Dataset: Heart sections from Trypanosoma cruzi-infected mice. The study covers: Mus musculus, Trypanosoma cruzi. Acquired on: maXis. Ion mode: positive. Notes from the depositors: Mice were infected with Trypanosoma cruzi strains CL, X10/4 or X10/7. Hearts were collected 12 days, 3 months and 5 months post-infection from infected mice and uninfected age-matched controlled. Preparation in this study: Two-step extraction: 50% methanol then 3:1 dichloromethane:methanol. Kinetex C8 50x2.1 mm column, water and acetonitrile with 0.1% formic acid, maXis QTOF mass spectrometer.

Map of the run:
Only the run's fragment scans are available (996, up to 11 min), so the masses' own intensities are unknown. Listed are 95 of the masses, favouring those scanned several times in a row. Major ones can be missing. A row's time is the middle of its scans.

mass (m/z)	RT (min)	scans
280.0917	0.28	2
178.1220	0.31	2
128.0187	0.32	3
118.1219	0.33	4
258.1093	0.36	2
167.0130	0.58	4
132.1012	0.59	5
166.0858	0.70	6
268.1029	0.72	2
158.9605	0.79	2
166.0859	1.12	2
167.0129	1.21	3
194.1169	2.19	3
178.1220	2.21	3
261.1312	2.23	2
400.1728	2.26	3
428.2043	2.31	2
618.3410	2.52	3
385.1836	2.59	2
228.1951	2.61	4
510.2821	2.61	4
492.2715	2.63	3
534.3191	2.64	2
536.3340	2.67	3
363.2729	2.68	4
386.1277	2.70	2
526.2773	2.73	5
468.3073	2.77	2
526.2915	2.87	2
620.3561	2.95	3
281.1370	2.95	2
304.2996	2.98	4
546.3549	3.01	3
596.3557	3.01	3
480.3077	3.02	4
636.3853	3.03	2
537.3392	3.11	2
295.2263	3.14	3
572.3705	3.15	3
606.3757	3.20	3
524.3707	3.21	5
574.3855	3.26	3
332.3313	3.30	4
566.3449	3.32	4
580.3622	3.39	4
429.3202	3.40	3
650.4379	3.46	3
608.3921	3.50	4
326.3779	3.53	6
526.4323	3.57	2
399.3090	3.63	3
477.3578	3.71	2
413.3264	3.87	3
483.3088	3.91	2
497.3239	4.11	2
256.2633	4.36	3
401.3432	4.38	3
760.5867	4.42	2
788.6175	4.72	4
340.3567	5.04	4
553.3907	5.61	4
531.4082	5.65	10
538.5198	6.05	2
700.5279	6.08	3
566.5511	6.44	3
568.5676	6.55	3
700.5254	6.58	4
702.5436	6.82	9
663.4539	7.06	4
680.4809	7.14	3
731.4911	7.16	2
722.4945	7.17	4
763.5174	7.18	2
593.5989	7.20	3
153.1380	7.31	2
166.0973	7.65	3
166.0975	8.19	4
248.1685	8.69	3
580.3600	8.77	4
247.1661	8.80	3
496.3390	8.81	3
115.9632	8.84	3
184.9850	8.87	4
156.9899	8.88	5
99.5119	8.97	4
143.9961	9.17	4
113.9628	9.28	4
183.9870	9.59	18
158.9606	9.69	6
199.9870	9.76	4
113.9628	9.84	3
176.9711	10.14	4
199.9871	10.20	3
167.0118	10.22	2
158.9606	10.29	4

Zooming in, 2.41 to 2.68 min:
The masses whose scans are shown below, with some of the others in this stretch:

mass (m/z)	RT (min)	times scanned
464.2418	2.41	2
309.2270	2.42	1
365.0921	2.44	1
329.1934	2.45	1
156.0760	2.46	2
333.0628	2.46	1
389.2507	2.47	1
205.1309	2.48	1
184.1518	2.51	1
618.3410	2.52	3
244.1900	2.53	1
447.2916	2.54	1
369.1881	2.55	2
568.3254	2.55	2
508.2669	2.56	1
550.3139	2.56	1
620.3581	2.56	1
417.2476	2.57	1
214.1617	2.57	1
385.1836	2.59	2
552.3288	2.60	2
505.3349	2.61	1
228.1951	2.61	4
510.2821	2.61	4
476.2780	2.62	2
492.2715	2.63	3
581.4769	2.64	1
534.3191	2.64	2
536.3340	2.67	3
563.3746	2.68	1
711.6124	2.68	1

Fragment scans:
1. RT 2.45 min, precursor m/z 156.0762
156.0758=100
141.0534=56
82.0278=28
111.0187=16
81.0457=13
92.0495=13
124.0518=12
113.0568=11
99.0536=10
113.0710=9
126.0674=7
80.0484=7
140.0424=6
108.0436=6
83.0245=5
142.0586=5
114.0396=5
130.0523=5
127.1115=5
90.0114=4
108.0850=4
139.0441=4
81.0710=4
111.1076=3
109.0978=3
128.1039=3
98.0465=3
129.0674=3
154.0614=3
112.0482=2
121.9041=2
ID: [M+H]+ of C6H9N3O2; best candidate, uncertain: 4-Amino-2,6-dimethoxypyrimidine, COc1cc(N)nc(OC)n1. Confidence 0.52.
Annotated peaks:
  m/z 80.0484 C5H6N+ (loss of CH4N2O2)
  m/z 81.0457 C4H5N2+ (loss of C2H5NO2)
  m/z 82.0278 C4H4NO+ (loss of C2H6N2O)
  m/z 83.0245 C3H3N2O+ (loss of C3H7NO)
  m/z 99.0536 C4H7N2O+ (loss of C2H3NO)
  m/z 111.0187 C4H3N2O2+ (loss of C2H7N)
  m/z 113.0710 C5H9N2O+ (loss of HNCO)
  m/z 156.0758 precursor
Chance of each structure for C6H9N3O2 [M+H]+:
  4-Amino-2,6-dimethoxypyrimidine, COc1cc(N)nc(OC)n1 (52%)
  4-amino-6-methoxy-1-methylpyrimidin-2-one, COc1cc(N)nc(=O)n1C (6%)
  other (42%)

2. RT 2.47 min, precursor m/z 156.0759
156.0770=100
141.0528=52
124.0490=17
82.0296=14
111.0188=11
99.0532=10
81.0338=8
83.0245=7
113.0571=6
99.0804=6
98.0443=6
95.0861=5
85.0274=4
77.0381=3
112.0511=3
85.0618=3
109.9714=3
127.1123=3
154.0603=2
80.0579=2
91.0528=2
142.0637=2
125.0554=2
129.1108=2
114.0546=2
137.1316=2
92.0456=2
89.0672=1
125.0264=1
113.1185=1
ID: Tentative: 4-Amino-2,6-dimethoxypyrimidine (C6H9N3O2, [M+H]+), COc1cc(N)nc(OC)n1, or a close isomer.
Annotated peaks:
  m/z 82.0296 C4H4NO+ (loss of C2H6N2O)
  m/z 99.0532 C4H7N2O+ (loss of C2H3NO)
  m/z 111.0188 C4H3N2O2+ (loss of C2H7N)
  m/z 124.0490 C5H6N3O+ (loss of CH4O)
  m/z 156.0770 precursor

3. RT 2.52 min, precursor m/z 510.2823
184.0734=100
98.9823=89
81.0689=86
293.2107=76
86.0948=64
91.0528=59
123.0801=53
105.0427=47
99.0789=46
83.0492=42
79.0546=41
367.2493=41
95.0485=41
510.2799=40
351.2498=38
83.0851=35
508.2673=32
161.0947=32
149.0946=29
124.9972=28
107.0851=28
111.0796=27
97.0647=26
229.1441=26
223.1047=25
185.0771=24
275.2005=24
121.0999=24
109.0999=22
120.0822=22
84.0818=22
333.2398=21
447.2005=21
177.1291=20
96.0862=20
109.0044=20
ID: Tentative formulas, best first: C23H45NO9P+ 0.78; C28H41NNaO6+ 0.11. If right, neutral C23H44NO9P, [M+H]+. If C23H45NO9P+: fragment formulas: 351.2498 C21H35O4+, 333.2398 C21H33O3+, 293.2107 C18H29O3+, 275.2005 C18H27O2+, 161.0947 C11H13O+, 149.0946 C10H13O+, 123.0801 C8H11O+, 121.0999 C9H13+, 111.0796 C7H11O+, 109.0999 C8H13+, 109.0044 C2H6O3P+, 107.0851 C8H11+, 99.0789 C6H11O+, 98.9823 H4O4P+, 97.0647 C6H9O+, 95.0485 C6H7O+, 91.0528 C7H7+, 86.0948 C5H12N+, 83.0851 C6H11+, 83.0492 C5H7O+, 81.0689 C6H9+, 79.0546 C6H7+.

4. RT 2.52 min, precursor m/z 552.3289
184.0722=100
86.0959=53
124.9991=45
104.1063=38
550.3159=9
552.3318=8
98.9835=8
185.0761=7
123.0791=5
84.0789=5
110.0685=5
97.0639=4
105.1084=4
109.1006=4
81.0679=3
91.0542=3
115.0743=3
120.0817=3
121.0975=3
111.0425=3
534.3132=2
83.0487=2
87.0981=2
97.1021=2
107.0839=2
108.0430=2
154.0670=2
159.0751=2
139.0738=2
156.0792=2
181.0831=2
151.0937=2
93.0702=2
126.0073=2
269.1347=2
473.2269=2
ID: A weak lead: PC 18:1;O, C26H50NO9P, [M+H]+. Confidence 0.73.
Annotated peaks:
  m/z 84.0789 C5H10N+
  m/z 86.0959 C5H12N+
  m/z 97.0639 C6H9O+
  m/z 98.9835 H4O4P+
  m/z 104.1063 C5H14NO+
  m/z 123.0791 C8H11O+
  m/z 552.3318 precursor

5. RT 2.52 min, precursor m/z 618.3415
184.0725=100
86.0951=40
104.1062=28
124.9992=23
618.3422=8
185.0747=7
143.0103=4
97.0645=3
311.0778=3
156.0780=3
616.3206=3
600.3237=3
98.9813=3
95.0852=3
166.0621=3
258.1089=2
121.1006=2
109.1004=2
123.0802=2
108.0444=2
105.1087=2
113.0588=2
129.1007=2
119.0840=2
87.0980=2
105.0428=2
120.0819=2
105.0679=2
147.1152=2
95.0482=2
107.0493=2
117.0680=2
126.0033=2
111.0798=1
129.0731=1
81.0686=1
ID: C30H53NO10P+; most likely C30H52NO10P as [M+H]+. No structure assigned. Confidence 0.73.
Annotated peaks:
  m/z 86.0951 C5H12N+
  m/z 104.1062 C5H14NO+
  m/z 618.3422 precursor

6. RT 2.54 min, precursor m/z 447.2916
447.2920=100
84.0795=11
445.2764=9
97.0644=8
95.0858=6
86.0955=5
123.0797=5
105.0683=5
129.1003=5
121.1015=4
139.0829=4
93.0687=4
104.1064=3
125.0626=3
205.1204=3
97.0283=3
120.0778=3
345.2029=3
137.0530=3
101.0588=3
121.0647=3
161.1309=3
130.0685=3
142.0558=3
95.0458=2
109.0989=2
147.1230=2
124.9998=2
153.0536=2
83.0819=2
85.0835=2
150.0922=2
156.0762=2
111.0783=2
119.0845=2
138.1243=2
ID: Fragments with one fitting formula: 147.1230 C5H15N4O+, 121.1015 C9H13+, 104.1064 C5H14NO+, 95.0858 C7H11+, 86.0955 C5H12N+, 84.0795 C5H10N+.

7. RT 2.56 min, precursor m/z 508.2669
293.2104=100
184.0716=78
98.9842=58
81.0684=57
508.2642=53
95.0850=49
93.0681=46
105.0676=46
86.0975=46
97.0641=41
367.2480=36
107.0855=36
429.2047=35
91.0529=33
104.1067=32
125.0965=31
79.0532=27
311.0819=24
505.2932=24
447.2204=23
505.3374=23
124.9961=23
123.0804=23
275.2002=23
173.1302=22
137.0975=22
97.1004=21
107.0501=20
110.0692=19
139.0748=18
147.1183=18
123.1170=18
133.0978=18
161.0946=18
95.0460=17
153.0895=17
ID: Losses from the precursor: C2H8NO4P to 367.2480. Fragments with one fitting formula: 125.0965 C8H13O+, 123.1170 C9H15+, 107.0855 C8H11+, 104.1067 C5H14NO+, 97.1004 C7H13+, 95.0850 C7H11+.

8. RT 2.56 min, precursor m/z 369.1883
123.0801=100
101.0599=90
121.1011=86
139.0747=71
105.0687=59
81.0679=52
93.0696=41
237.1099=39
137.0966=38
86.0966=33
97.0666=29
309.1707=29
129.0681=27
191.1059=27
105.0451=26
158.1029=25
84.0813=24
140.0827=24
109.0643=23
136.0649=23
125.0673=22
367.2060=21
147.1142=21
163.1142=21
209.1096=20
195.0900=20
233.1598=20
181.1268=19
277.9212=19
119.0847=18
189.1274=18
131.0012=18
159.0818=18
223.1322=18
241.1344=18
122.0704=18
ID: Fragments with one fitting formula: 137.0966 C9H13O+, 121.1011 C9H13+, 119.0847 C9H11+, 93.0696 C7H9+, 86.0966 C5H12N+, 84.0813 C5H10N+.

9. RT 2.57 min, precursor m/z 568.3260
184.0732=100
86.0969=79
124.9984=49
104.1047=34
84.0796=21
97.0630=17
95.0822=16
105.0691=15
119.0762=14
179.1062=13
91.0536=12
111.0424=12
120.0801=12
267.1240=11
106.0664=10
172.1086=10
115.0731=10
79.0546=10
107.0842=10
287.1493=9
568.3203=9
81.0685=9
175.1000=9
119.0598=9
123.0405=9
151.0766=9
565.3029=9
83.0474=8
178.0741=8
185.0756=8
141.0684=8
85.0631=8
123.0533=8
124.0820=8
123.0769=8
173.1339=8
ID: Ion formula probably C26H51NO10P+. This ion alone may not settle the call. Confidence 0.65.
Annotated peaks:
  m/z 79.0546 C6H7+
  m/z 81.0685 C6H9+
  m/z 83.0474 C5H7O+
  m/z 84.0796 C5H10N+
  m/z 85.0631 C5H9O+
  m/z 86.0969 C5H12N+
  m/z 91.0536 C7H7+
  m/z 97.0630 C6H9O+
  m/z 104.1047 C5H14NO+
  m/z 105.0691 C8H9+
  m/z 107.0842 C8H11+
  m/z 111.0424 C6H7O2+
  m/z 115.0731 C6H11O2+
  m/z 120.0801 C8H10N+
  m/z 141.0684 C11H9+
  m/z 179.1062 C11H15O2+
  m/z 568.3203 precursor

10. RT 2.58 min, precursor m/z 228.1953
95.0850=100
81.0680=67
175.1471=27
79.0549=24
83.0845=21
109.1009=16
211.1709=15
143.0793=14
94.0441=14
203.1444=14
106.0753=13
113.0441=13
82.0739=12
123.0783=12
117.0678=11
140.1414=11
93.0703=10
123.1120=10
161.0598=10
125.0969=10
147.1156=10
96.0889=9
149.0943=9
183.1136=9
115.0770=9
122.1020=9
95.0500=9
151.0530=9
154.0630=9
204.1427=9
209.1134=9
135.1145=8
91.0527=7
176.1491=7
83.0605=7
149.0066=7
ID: C13H26NO2+; most likely C13H25NO2 as [M+H]+. No structure assigned. Confidence 0.80.
Annotated peaks:
  m/z 79.0549 C6H7+
  m/z 81.0680 C6H9+
  m/z 83.0845 C6H11+
  m/z 91.0527 C7H7+
  m/z 93.0703 C7H9+
  m/z 95.0500 C6H7O+
  m/z 95.0850 C7H11+
  m/z 109.1009 C8H13+
  m/z 117.0678 C9H9+
  m/z 123.0783 C8H11O+
  m/z 135.1145 C10H15+
  m/z 140.1414 C9H18N+ (loss of C4H8O2)
  m/z 147.1156 C11H15+
  m/z 175.1471 C13H19+ (loss of 2 H2O + NH3)

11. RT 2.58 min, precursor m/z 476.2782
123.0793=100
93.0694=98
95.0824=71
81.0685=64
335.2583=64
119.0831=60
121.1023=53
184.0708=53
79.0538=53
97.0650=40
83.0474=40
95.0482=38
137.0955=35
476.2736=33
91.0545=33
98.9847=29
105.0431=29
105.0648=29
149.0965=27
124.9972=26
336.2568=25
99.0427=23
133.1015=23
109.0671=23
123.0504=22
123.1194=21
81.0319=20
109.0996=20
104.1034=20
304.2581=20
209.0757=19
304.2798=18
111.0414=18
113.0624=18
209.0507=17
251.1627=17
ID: Ion formula probably C23H43NO7P+. A better scan would help confirm this. Confidence 0.61.
Annotated peaks:
  m/z 79.0538 C6H7+
  m/z 81.0319 C5H5O+
  m/z 81.0685 C6H9+
  m/z 83.0474 C5H7O+
  m/z 91.0545 C7H7+
  m/z 93.0694 C7H9+
  m/z 95.0482 C6H7O+
  m/z 97.0650 C6H9O+
  m/z 98.9847 H4O4P+
  m/z 99.0427 C5H7O2+
  m/z 109.0996 C8H13+
  m/z 119.0831 C9H11+
  m/z 123.0793 C8H11O+
  m/z 133.1015 C10H13+
  m/z 137.0955 C9H13O+
  m/z 149.0965 C10H13O+
  m/z 251.1627 C15H23O3+
  m/z 304.2798 C17H38NO3+
  m/z 335.2583 C21H35O3+
  m/z 476.2736 precursor

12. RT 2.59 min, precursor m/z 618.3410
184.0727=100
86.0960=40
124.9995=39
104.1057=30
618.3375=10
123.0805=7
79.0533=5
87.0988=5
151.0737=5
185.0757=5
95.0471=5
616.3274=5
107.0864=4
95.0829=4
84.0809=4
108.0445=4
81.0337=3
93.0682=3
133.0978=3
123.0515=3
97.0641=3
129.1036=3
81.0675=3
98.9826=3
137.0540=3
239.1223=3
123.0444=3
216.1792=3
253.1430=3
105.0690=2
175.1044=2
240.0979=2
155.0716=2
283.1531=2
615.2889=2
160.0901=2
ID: C30H53NO10P+; most likely C30H52NO10P as [M+H]+. No structure assigned. Confidence 0.72.
Annotated peaks:
  m/z 79.0533 C6H7+
  m/z 86.0960 C5H12N+
  m/z 95.0471 C6H7O+
  m/z 104.1057 C5H14NO+
  m/z 123.0805 C8H11O+
  m/z 151.0737 C9H11O2+
  m/z 618.3375 precursor

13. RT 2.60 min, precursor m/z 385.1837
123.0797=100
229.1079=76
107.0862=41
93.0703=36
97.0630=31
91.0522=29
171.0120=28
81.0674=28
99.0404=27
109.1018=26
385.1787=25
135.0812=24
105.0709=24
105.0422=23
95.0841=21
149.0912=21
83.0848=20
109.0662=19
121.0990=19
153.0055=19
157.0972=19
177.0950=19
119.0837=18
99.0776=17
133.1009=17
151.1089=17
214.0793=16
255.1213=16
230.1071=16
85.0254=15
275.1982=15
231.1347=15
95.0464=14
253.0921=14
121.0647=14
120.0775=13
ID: Fragments with one fitting formula: 133.1009 C10H13+, 109.1018 C8H13+, 107.0862 C8H11+, 93.0703 C7H9+, 83.0848 C6H11+.

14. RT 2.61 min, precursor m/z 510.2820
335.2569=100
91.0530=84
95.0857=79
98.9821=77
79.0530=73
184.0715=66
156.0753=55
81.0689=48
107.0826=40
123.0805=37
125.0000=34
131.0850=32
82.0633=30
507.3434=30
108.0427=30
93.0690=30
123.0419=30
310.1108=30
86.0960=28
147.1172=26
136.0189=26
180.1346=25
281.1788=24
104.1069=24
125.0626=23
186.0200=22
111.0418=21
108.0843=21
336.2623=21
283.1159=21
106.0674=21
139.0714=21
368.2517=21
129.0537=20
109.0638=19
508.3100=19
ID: Fragments with one fitting formula: 131.0850 C10H11+, 104.1069 C5H14NO+, 95.0857 C7H11+, 86.0960 C5H12N+. Tentative formulas, best first: C23H45NO9P+ 0.30; C28H41NNaO6+ 0.09.

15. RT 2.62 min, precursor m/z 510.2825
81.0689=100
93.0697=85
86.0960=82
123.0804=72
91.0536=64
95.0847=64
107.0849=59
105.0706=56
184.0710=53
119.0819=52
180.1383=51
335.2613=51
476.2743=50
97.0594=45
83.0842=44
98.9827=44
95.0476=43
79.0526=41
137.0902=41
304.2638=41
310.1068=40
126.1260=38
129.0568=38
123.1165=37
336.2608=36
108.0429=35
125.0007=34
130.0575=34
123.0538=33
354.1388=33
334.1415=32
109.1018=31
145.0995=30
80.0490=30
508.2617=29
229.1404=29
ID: Fragments with one fitting formula: 126.1260 C8H16N+, 123.1165 C9H15+, 109.1018 C8H13+, 107.0849 C8H11+, 93.0697 C7H9+, 91.0536 C7H7+, 86.0960 C5H12N+, 83.0842 C6H11+, 80.0490 C5H6N+.

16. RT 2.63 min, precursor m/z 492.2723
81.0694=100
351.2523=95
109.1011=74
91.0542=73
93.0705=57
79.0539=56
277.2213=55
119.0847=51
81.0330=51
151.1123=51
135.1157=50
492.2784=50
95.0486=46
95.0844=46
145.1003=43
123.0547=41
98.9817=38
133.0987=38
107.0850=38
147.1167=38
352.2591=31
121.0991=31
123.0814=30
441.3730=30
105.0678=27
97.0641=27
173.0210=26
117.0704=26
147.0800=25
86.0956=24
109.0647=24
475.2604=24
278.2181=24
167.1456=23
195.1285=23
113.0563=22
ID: Losses from the precursor: C2H8NO4P to 351.2523. Fragments with one fitting formula: 145.1003 C11H13+, 109.1011 C8H13+, 107.0850 C8H11+, 93.0705 C7H9+, 91.0542 C7H7+, 86.0956 C5H12N+, 81.0694 C6H9+, 79.0539 C6H7+. Tentative formulas, best first: C23H43NO8P+ 0.27.

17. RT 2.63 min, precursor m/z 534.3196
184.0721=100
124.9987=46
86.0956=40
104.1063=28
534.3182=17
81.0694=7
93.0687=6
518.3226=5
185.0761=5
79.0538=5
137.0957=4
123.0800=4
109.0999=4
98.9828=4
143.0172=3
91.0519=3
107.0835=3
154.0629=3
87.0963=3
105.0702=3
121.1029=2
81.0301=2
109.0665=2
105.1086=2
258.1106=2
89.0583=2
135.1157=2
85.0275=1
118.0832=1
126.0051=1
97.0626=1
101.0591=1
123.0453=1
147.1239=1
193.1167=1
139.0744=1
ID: Appears at about the same time as scan 4, and the two masses fit one molecule, C26H50NO9P, as [M+H]+ there and [M+H-H2O]+ here. Going by this scan only: A weak lead: PC 18:2, C26H48NO8P, [M+H]+. Confidence 0.69.
Annotated peaks:
  m/z 79.0538 C6H7+
  m/z 81.0694 C6H9+
  m/z 86.0956 C5H12N+
  m/z 93.0687 C7H9+
  m/z 104.1063 C5H14NO+
  m/z 137.0957 C9H13O+
  m/z 534.3182 precursor

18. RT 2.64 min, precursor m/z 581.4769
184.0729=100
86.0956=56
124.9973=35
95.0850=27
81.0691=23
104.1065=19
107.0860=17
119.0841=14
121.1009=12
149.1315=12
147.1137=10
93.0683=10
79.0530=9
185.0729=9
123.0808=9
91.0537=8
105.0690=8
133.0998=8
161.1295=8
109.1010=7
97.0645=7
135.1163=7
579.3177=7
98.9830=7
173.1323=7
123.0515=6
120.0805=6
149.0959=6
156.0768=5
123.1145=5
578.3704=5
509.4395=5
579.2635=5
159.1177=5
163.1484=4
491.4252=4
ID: Fragments with one fitting formula: 149.1315 C11H17+, 135.1163 C10H15+, 123.0808 C8H11O+, 121.1009 C9H13+, 120.0805 C8H10N+, 109.1010 C8H13+, 107.0860 C8H11+, 104.1065 C5H14NO+, 95.0850 C7H11+, 91.0537 C7H7+, 86.0956 C5H12N+.

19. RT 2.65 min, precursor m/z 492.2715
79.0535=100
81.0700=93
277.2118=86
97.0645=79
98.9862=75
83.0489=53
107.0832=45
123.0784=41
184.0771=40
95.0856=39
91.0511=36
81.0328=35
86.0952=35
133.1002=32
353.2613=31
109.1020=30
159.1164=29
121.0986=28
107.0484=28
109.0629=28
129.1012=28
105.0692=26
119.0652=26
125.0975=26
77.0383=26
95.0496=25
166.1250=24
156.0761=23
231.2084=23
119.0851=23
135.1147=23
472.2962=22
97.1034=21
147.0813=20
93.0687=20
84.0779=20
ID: Fragments with one fitting formula: 159.1164 C12H15+, 119.0851 C9H11+, 105.0692 C8H9+, 95.0856 C7H11+, 95.0496 C6H7O+, 86.0952 C5H12N+, 81.0700 C6H9+, 77.0383 C6H5+.

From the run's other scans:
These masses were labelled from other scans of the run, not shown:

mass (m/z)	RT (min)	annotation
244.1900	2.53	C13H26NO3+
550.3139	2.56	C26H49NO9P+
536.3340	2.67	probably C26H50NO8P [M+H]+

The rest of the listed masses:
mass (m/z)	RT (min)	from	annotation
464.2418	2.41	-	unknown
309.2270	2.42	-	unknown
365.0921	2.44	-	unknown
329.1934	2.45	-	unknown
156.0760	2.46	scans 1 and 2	tentatively 4-Amino-2,6-dimethoxypyrimidine, C6H9N3O2 [M+H]+
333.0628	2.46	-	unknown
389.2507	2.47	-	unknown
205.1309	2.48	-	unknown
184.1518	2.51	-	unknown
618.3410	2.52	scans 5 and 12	probably C30H52NO10P [M+H]+
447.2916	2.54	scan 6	unknown
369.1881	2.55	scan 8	unknown
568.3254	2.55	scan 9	tentatively C26H51NO10P+
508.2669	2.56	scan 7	unknown
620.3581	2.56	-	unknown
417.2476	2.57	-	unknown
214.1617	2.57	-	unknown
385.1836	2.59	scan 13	unknown
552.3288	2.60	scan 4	tentatively PC 18:1;O, C26H50NO9P [M+H]+
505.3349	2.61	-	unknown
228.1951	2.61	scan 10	probably C13H25NO2 [M+H]+
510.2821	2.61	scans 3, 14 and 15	unknown
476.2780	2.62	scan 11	tentatively C23H43NO7P+
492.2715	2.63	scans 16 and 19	unknown
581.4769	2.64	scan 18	unknown
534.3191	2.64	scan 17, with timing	tentatively PC 18:2, C26H48NO8P [M+H]+, though it may just be [M+H-H2O]+ of the molecule that gives 552.3288 (tentatively PC 18:1;O)
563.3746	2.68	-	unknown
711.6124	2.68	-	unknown